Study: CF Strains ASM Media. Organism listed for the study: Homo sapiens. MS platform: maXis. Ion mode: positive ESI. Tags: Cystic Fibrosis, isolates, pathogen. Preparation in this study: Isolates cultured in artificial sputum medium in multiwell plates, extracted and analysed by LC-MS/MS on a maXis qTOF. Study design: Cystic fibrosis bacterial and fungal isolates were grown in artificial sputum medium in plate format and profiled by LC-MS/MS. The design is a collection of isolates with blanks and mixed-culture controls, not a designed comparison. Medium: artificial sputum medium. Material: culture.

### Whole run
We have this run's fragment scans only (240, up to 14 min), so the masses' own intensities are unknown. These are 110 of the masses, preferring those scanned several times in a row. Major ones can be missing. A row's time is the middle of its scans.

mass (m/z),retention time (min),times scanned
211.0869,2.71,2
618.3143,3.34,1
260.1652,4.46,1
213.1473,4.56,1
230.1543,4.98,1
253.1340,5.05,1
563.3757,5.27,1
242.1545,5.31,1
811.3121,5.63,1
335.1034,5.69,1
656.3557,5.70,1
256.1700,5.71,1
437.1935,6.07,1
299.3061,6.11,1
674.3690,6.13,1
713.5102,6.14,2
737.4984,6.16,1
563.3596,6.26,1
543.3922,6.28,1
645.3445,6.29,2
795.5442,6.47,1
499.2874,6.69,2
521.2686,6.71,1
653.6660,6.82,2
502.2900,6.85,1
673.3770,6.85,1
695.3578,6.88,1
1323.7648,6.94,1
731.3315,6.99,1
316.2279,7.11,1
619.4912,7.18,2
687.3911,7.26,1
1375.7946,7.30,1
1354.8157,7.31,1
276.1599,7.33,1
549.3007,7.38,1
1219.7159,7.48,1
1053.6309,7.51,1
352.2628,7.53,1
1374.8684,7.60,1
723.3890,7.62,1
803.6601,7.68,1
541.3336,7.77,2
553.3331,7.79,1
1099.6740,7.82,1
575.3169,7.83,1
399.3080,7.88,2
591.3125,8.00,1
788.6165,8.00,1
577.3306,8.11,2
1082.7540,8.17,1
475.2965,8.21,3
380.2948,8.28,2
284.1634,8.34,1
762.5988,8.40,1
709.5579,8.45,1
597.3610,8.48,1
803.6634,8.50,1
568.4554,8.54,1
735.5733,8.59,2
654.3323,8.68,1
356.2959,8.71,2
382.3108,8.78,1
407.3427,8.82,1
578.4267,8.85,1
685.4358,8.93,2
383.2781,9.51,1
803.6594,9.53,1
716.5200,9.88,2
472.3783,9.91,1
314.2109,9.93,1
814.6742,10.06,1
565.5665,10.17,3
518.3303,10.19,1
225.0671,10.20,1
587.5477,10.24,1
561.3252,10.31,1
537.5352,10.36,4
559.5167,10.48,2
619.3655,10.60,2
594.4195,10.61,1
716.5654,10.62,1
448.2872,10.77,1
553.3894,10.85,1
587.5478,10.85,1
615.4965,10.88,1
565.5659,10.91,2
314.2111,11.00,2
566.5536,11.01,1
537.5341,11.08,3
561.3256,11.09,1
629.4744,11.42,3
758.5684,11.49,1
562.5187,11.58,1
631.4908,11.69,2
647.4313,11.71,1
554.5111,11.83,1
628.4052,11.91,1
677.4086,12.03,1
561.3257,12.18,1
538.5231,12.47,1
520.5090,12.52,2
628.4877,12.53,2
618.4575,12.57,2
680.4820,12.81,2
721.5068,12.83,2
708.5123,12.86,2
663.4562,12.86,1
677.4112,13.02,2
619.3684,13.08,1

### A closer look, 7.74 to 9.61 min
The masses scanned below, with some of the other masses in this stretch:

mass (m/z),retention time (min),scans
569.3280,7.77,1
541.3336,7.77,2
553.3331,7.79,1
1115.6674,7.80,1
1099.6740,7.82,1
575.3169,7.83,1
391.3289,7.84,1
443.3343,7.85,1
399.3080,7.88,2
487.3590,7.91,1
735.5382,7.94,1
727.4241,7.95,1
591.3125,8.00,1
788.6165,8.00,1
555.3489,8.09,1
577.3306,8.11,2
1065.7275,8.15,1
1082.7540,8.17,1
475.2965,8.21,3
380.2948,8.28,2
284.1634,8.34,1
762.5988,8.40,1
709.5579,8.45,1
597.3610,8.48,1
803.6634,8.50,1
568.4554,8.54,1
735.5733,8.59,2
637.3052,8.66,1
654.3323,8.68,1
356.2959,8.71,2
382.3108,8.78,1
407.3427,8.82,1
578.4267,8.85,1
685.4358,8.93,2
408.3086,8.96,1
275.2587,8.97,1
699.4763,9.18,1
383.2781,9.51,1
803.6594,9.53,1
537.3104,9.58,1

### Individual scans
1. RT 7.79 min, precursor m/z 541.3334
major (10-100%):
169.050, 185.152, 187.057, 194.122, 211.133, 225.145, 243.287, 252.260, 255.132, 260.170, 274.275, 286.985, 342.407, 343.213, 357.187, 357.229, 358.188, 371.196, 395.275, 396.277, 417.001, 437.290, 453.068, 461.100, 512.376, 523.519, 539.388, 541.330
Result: Best ion formula, uncertain: C27H50NaO9+. A better scan would help confirm this.

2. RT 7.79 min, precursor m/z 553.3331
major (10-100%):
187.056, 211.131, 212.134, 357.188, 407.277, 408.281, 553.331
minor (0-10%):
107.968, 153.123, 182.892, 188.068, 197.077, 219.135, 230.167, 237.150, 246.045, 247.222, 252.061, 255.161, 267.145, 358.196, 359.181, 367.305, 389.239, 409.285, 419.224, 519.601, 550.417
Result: Ion C28H50NaO9+, likely [M+Na]+ of C28H50O9; structure open. A better scan would help confirm this. (p = 0.91).
Structure candidates for C28H50O9 [M+Na]+, most likely first: 11% CCCCCCC=CCC(CC(=O)OC(CCCCCCC)CC(=O)O)OC1OC(C)C(O)C(O)C1O | 10% CCCCCCCC=CC(CC(=O)O)OC(=O)CC(CCCCCCC)OC1OC(C)C(O)C(O)C1O (in silico) | 79% something else
Fragment ions: 553.331 = precursor | 407.277 = C22H40NaO5+ | 267.145 = C11H23O7+ | 255.161 = C14H23O4+ | 237.150 = C14H21O3+ | 219.135 = C12H20NaO2+ | 211.131 = C10H20NaO3+ | 197.077 = C8H14NaO4+

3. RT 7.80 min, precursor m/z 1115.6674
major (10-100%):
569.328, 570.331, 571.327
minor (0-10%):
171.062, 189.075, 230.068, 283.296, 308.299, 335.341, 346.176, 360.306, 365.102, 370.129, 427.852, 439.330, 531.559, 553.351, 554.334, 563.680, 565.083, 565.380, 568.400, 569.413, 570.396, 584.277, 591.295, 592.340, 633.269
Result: Best ion formula, uncertain: C56H100NaO20+. Another ion of the same compound would help confirm this. Much of the strong signal is not assigned to this ion.

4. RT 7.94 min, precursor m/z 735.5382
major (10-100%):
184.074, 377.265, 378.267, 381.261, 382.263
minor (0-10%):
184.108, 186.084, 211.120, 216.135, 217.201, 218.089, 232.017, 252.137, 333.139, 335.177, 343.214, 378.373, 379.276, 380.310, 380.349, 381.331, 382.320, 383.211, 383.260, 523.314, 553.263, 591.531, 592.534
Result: Best ion formula, uncertain: C42H76N2O6P+. A better scan would help confirm this.

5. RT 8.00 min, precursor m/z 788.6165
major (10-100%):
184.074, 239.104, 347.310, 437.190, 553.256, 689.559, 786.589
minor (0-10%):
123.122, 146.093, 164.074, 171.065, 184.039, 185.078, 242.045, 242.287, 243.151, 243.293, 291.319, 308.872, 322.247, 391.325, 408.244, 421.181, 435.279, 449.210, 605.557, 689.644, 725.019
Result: Likely the lipid PC 36:1 (C44H86NO8P, [M+H]+). (p = 0.74).
Fragment ions: 239.104 = C9H20O5P+ | 184.074 = C5H15NO4P+ | 184.039 = C11H6NO2+ | 171.065 = C8H11O4+

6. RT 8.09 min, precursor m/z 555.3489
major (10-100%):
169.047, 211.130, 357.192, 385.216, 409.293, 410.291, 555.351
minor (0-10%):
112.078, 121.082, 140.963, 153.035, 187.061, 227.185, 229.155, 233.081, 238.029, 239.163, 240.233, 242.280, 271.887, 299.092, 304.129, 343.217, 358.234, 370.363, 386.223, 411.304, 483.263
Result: Tentatively CCCCCCCCCC(CC(=O)O)OC(=O)CC(CCCCCCC)OC1OC(C)C(O)C(O)C1O or a related isomer (C28H52O9, [M+Na]+). (p = 0.51). Likely class: Fatty Acyls. A better scan would help confirm this.
Structure candidates for C28H52O9 [M+Na]+, most likely first: 36% CCCCCCCCCC(CC(=O)O)OC(=O)CC(CCCCCCC)OC1OC(C)C(O)C(O)C1O | 13% CCCCCCCCCC(CC(=O)OC(CCCCCCC)CC(=O)O)OC1OC(C)C(O)C(O)C1O | 51% something else
Fragment ions: 555.351 = precursor | 409.293 = C22H42NaO5+ | 357.192 = C18H29O7+ | 233.081 = C13H13O4+ | 229.155 = C14H22NaO+ | 211.130 = C10H20NaO3+ | 187.061 = C8H11O5+ | 169.047 = C6H10NaO4+

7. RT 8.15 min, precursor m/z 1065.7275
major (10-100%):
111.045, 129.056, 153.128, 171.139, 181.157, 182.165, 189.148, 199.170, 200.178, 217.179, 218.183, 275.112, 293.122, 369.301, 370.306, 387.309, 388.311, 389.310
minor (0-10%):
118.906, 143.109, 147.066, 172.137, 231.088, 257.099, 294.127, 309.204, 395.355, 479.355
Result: Ion C56H105O18+, likely [2M+H]+ of C28H52O9; structure open. Another ion of the same compound would help confirm this. (p = 0.74).
Fragment ions: 395.355 = C25H47O3+ | 387.309 = C22H43O5+ | 369.301 = C22H41O4+ | 309.204 = C18H29O4+ | 293.122 = C12H21O8+ | 275.112 = C12H19O7+ | 231.088 = C10H15O6+ | 217.179 = C12H25O3+ | 199.170 = C12H23O2+ | 189.148 = C10H21O3+ | 171.139 = C10H19O2+ | 153.128 = C10H17O+ | 147.066 = C6H11O4+ | 129.056 = C6H9O3+ | 111.045 = C6H7O2+

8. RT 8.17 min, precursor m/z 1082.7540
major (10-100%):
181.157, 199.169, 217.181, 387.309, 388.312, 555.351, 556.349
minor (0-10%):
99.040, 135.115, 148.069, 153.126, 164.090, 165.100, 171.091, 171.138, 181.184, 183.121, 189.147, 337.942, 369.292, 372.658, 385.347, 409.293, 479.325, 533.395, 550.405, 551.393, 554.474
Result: Appears at about the same time as scan 6, and the two masses fit one molecule, C28H52O9, as [M+Na]+ there and [2M+NH4]+ here. So this ion is probably C56H108NO18+.

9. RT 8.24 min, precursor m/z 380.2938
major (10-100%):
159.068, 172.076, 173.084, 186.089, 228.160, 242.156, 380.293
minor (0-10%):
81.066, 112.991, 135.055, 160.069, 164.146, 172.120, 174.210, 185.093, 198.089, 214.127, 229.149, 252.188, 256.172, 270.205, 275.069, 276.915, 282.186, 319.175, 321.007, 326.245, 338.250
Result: Best ion formula, uncertain: C26H38NO+. A better scan would help confirm this.

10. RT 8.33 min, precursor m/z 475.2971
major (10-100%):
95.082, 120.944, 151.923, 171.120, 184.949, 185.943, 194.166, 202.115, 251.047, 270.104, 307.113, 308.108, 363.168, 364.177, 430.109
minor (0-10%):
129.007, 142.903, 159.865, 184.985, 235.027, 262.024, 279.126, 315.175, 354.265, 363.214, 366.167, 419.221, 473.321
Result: Best ion formula, uncertain: C28H44O4P+. Much of the strong signal is not assigned to this ion.

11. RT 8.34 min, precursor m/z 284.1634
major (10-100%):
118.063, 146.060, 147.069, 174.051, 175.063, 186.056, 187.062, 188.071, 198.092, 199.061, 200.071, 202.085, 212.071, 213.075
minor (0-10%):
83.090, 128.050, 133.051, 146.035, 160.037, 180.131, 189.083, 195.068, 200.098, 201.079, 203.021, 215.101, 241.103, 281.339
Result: Formula candidates: C18H22NO2+, score 0.65. If right, neutral C18H21NO2, [M+H]+. If C18H22NO2+: assigned ions: 212.071 C13H10NO2+, 202.085 C12H12NO2+, 200.071 C12H10NO2+, 198.092 C13H12NO+, 188.071 C11H10NO2+, 186.056 C11H8NO2+, 146.060 C9H8NO+, 128.050 C9H6N+.

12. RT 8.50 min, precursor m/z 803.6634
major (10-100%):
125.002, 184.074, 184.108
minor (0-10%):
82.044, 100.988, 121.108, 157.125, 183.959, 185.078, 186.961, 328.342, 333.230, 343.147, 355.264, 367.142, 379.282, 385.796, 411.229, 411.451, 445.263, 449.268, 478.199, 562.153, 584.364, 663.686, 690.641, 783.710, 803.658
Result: Likely the lipid SM 40:1;O3 (C45H91N2O7P, [M+H]+). (p = 0.74).
Fragment ions: 803.658 = precursor | 449.268 = C22H42O7P+ | 184.108 = C6H19NO3P+

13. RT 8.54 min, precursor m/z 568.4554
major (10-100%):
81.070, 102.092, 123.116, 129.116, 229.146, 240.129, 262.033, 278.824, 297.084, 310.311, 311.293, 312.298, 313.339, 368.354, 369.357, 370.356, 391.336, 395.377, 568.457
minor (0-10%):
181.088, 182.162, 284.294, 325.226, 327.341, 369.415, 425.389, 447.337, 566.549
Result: Best ion formula, uncertain: C33H62NO6+. A better scan would help confirm this. (p = 0.75).
Fragment ions: 568.457 = precursor | 368.354 = C23H46NO2+ | 311.293 = C20H39O2+ | 310.311 = C20H40NO+ | 284.294 = C18H38NO+ | 123.116 = C9H15+ | 102.092 = C5H12NO+ | 81.070 = C6H9+

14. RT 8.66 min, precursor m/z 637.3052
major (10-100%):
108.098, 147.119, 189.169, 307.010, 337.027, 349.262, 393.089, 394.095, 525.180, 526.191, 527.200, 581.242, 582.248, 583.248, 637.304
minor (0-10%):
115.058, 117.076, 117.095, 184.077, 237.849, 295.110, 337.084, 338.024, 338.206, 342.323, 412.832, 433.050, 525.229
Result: Precursor loses C4H8 to 581.242. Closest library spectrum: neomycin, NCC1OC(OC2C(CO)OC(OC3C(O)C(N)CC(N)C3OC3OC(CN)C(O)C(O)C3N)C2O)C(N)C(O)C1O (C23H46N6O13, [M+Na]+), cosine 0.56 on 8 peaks; too weak to name it.

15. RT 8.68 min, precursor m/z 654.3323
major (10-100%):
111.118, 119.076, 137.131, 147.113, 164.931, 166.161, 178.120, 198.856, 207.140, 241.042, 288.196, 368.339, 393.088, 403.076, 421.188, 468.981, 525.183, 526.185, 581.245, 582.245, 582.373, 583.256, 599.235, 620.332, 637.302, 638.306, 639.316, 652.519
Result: Best ion formula, uncertain: C33H54NO8P2+. This spectrum alone may not be enough to confirm it. (p = 0.65).
Structure candidates for C33H50O8P2 [M+NH4]+, most likely first: 34% CC(C)(C)c1ccc(OP2(=O)OCC3(CO2)COP(=O)(Oc2ccc(C(C)(C)C)cc2C(C)(C)C)OC3)c(C(C)(C)C)c1 | 66% something else
Fragment ions: 637.302 = C33H51O8P2+ | 583.256 = C29H45O8P2+ | 581.245 = C29H43O8P2+ | 525.183 = C25H35O8P2+ | 393.088 = C15H23O8P2+ | 288.196 = C18H26NO2+ | 111.118 = C8H15+

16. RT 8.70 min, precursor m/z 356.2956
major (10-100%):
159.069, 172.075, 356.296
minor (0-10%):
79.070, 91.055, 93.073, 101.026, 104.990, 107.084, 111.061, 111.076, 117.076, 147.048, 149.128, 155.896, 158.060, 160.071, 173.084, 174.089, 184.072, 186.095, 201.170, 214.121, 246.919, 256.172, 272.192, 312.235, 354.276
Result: Best ion formula, uncertain: C24H38NO+. A better scan would help confirm this.

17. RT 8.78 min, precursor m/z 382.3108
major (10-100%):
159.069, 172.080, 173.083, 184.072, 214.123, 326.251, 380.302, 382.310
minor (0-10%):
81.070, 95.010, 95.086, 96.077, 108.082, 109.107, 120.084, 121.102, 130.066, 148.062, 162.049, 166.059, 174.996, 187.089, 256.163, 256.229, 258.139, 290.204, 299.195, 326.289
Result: Small ions: 130.066 C9H8N+, 121.102 C9H13+, 108.082 C7H10N+, 95.086 C7H11+, 81.070 C6H9+. Often a marker: 130.066 (indole methylene); isomers are possible.

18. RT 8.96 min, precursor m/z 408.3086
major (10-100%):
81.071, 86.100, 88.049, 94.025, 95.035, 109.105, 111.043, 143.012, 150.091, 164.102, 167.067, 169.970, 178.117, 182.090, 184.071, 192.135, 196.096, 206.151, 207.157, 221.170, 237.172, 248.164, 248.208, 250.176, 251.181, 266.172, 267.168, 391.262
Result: Best ion formula, uncertain: C24H42NO4+. A better scan would help confirm this. Much of the strong signal is not assigned to this ion.

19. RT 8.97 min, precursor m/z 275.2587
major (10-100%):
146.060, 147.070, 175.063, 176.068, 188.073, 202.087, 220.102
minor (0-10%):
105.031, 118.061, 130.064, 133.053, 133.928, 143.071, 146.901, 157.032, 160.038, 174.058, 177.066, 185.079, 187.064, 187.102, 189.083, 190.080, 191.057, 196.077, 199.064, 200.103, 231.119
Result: Best ion formula, uncertain: C16H35O3+. Another ion of the same compound would help confirm this. Much of the strong signal is not assigned to this ion.

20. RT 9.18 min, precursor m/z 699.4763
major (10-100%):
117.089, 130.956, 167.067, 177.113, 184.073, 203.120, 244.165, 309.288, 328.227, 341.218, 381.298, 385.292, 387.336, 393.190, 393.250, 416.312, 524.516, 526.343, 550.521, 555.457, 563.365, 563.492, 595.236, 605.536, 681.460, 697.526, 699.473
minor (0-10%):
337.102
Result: Best ion formula, uncertain: C37H68N2O8P+.
Fragment ions: 699.473 = precursor | 681.460 = C37H66N2O7P+ | 550.521 = C35H68NO3+ | 385.292 = C22H41O5+ | 309.288 = C19H37N2O+ | 184.073 = C5H15NO4P+ | 167.067 = C4H11N2O5+

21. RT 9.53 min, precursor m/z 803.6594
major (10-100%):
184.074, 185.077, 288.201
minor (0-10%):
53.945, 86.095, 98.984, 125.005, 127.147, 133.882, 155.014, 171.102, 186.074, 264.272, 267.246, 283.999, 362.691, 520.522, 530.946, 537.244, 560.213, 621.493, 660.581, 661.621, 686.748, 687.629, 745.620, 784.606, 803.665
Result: A weak lead: SM 40:0;O4, C45H93N2O8P, [M+H-H2O]+. A better scan would help confirm this. (p = 0.70).
Fragment ions: 803.665 = precursor | 745.620 = C42H86N2O6P+ | 621.493 = C33H70N2O6P+ | 184.074 = C5H15NO4P+ | 171.102 = C9H15O3+ | 127.147 = C9H19+ | 98.984 = H4O4P+

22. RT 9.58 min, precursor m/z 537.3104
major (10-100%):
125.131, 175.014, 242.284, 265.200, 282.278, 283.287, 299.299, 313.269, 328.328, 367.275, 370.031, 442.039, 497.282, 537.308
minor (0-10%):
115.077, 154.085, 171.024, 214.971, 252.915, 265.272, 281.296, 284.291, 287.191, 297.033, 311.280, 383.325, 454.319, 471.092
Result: Best ion formula, uncertain: C33H42N2NaO3+. Another ion of the same compound would help confirm this.

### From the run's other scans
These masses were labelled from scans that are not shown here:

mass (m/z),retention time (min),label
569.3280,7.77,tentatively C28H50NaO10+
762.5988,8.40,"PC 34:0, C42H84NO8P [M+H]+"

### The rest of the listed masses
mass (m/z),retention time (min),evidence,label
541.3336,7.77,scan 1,tentatively C27H50NaO9+
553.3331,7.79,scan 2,probably C28H50O9 [M+Na]+
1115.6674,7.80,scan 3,tentatively C56H100NaO20+ (the spectrum may be mixed)
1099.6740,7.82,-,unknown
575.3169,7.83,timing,probably [M+2Na-H]+ of the molecule that gives 553.3331 (C28H50O9)
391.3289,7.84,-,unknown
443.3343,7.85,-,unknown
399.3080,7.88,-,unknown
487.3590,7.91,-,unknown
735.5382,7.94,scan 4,tentatively C42H76N2O6P+
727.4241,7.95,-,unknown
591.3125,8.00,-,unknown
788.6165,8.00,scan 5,"likely PC 36:1, C44H86NO8P [M+H]+"
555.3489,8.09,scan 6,"tentatively CCCCCCCCCC(CC(=O)O)OC(=O)CC(CCCCCCC)OC1OC(C)C(O)C(O)C1O or an isomer, C28H52O9 [M+Na]+"
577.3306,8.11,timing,probably [M+2Na-H]+ of the molecule that gives 555.3489 (C28H52O9)
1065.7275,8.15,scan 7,probably C28H52O9 [2M+H]+
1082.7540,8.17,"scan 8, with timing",probably [2M+NH4]+ of the molecule that gives 555.3489 (C28H52O9)
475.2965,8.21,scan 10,tentatively C28H44O4P+ (the spectrum may be mixed)
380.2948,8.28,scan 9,tentatively C26H38NO+
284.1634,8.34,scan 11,unknown
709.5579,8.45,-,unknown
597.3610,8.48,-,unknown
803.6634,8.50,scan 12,"likely SM 40:1;O3, C45H91N2O7P [M+H]+"
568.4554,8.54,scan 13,tentatively C33H62NO6+
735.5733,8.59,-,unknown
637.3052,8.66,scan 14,unknown
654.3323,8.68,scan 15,tentatively C33H54NO8P2+
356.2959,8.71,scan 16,tentatively C24H38NO+
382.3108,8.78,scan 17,unknown
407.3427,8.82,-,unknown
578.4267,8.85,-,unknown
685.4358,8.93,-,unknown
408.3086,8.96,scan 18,tentatively C24H42NO4+ (the spectrum may be mixed)
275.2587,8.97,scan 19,tentatively C16H35O3+ (the spectrum may be mixed)
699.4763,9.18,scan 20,tentatively C37H68N2O8P+
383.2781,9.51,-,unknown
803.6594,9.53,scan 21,"tentatively SM 40:0;O4, C45H93N2O8P [M+H-H2O]+"
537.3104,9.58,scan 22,tentatively C33H42N2NaO3+

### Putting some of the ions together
- At 7.79 min, 2 masses probably come from one molecule, C28H50O9: 553.3331 [M+Na]+ and 575.3169 [M+2Na-H]+.
- At 8.09 min, 3 masses probably come from one molecule, tentatively CCCCCCCCCC(CC(=O)O)OC(=O)CC(CCCCCCC)OC1OC(C)C(O)C(O)C1O or an isomer (C28H52O9): 555.3489 [M+Na]+, 577.3306 [M+2Na-H]+ and 1082.7540 [2M+NH4]+.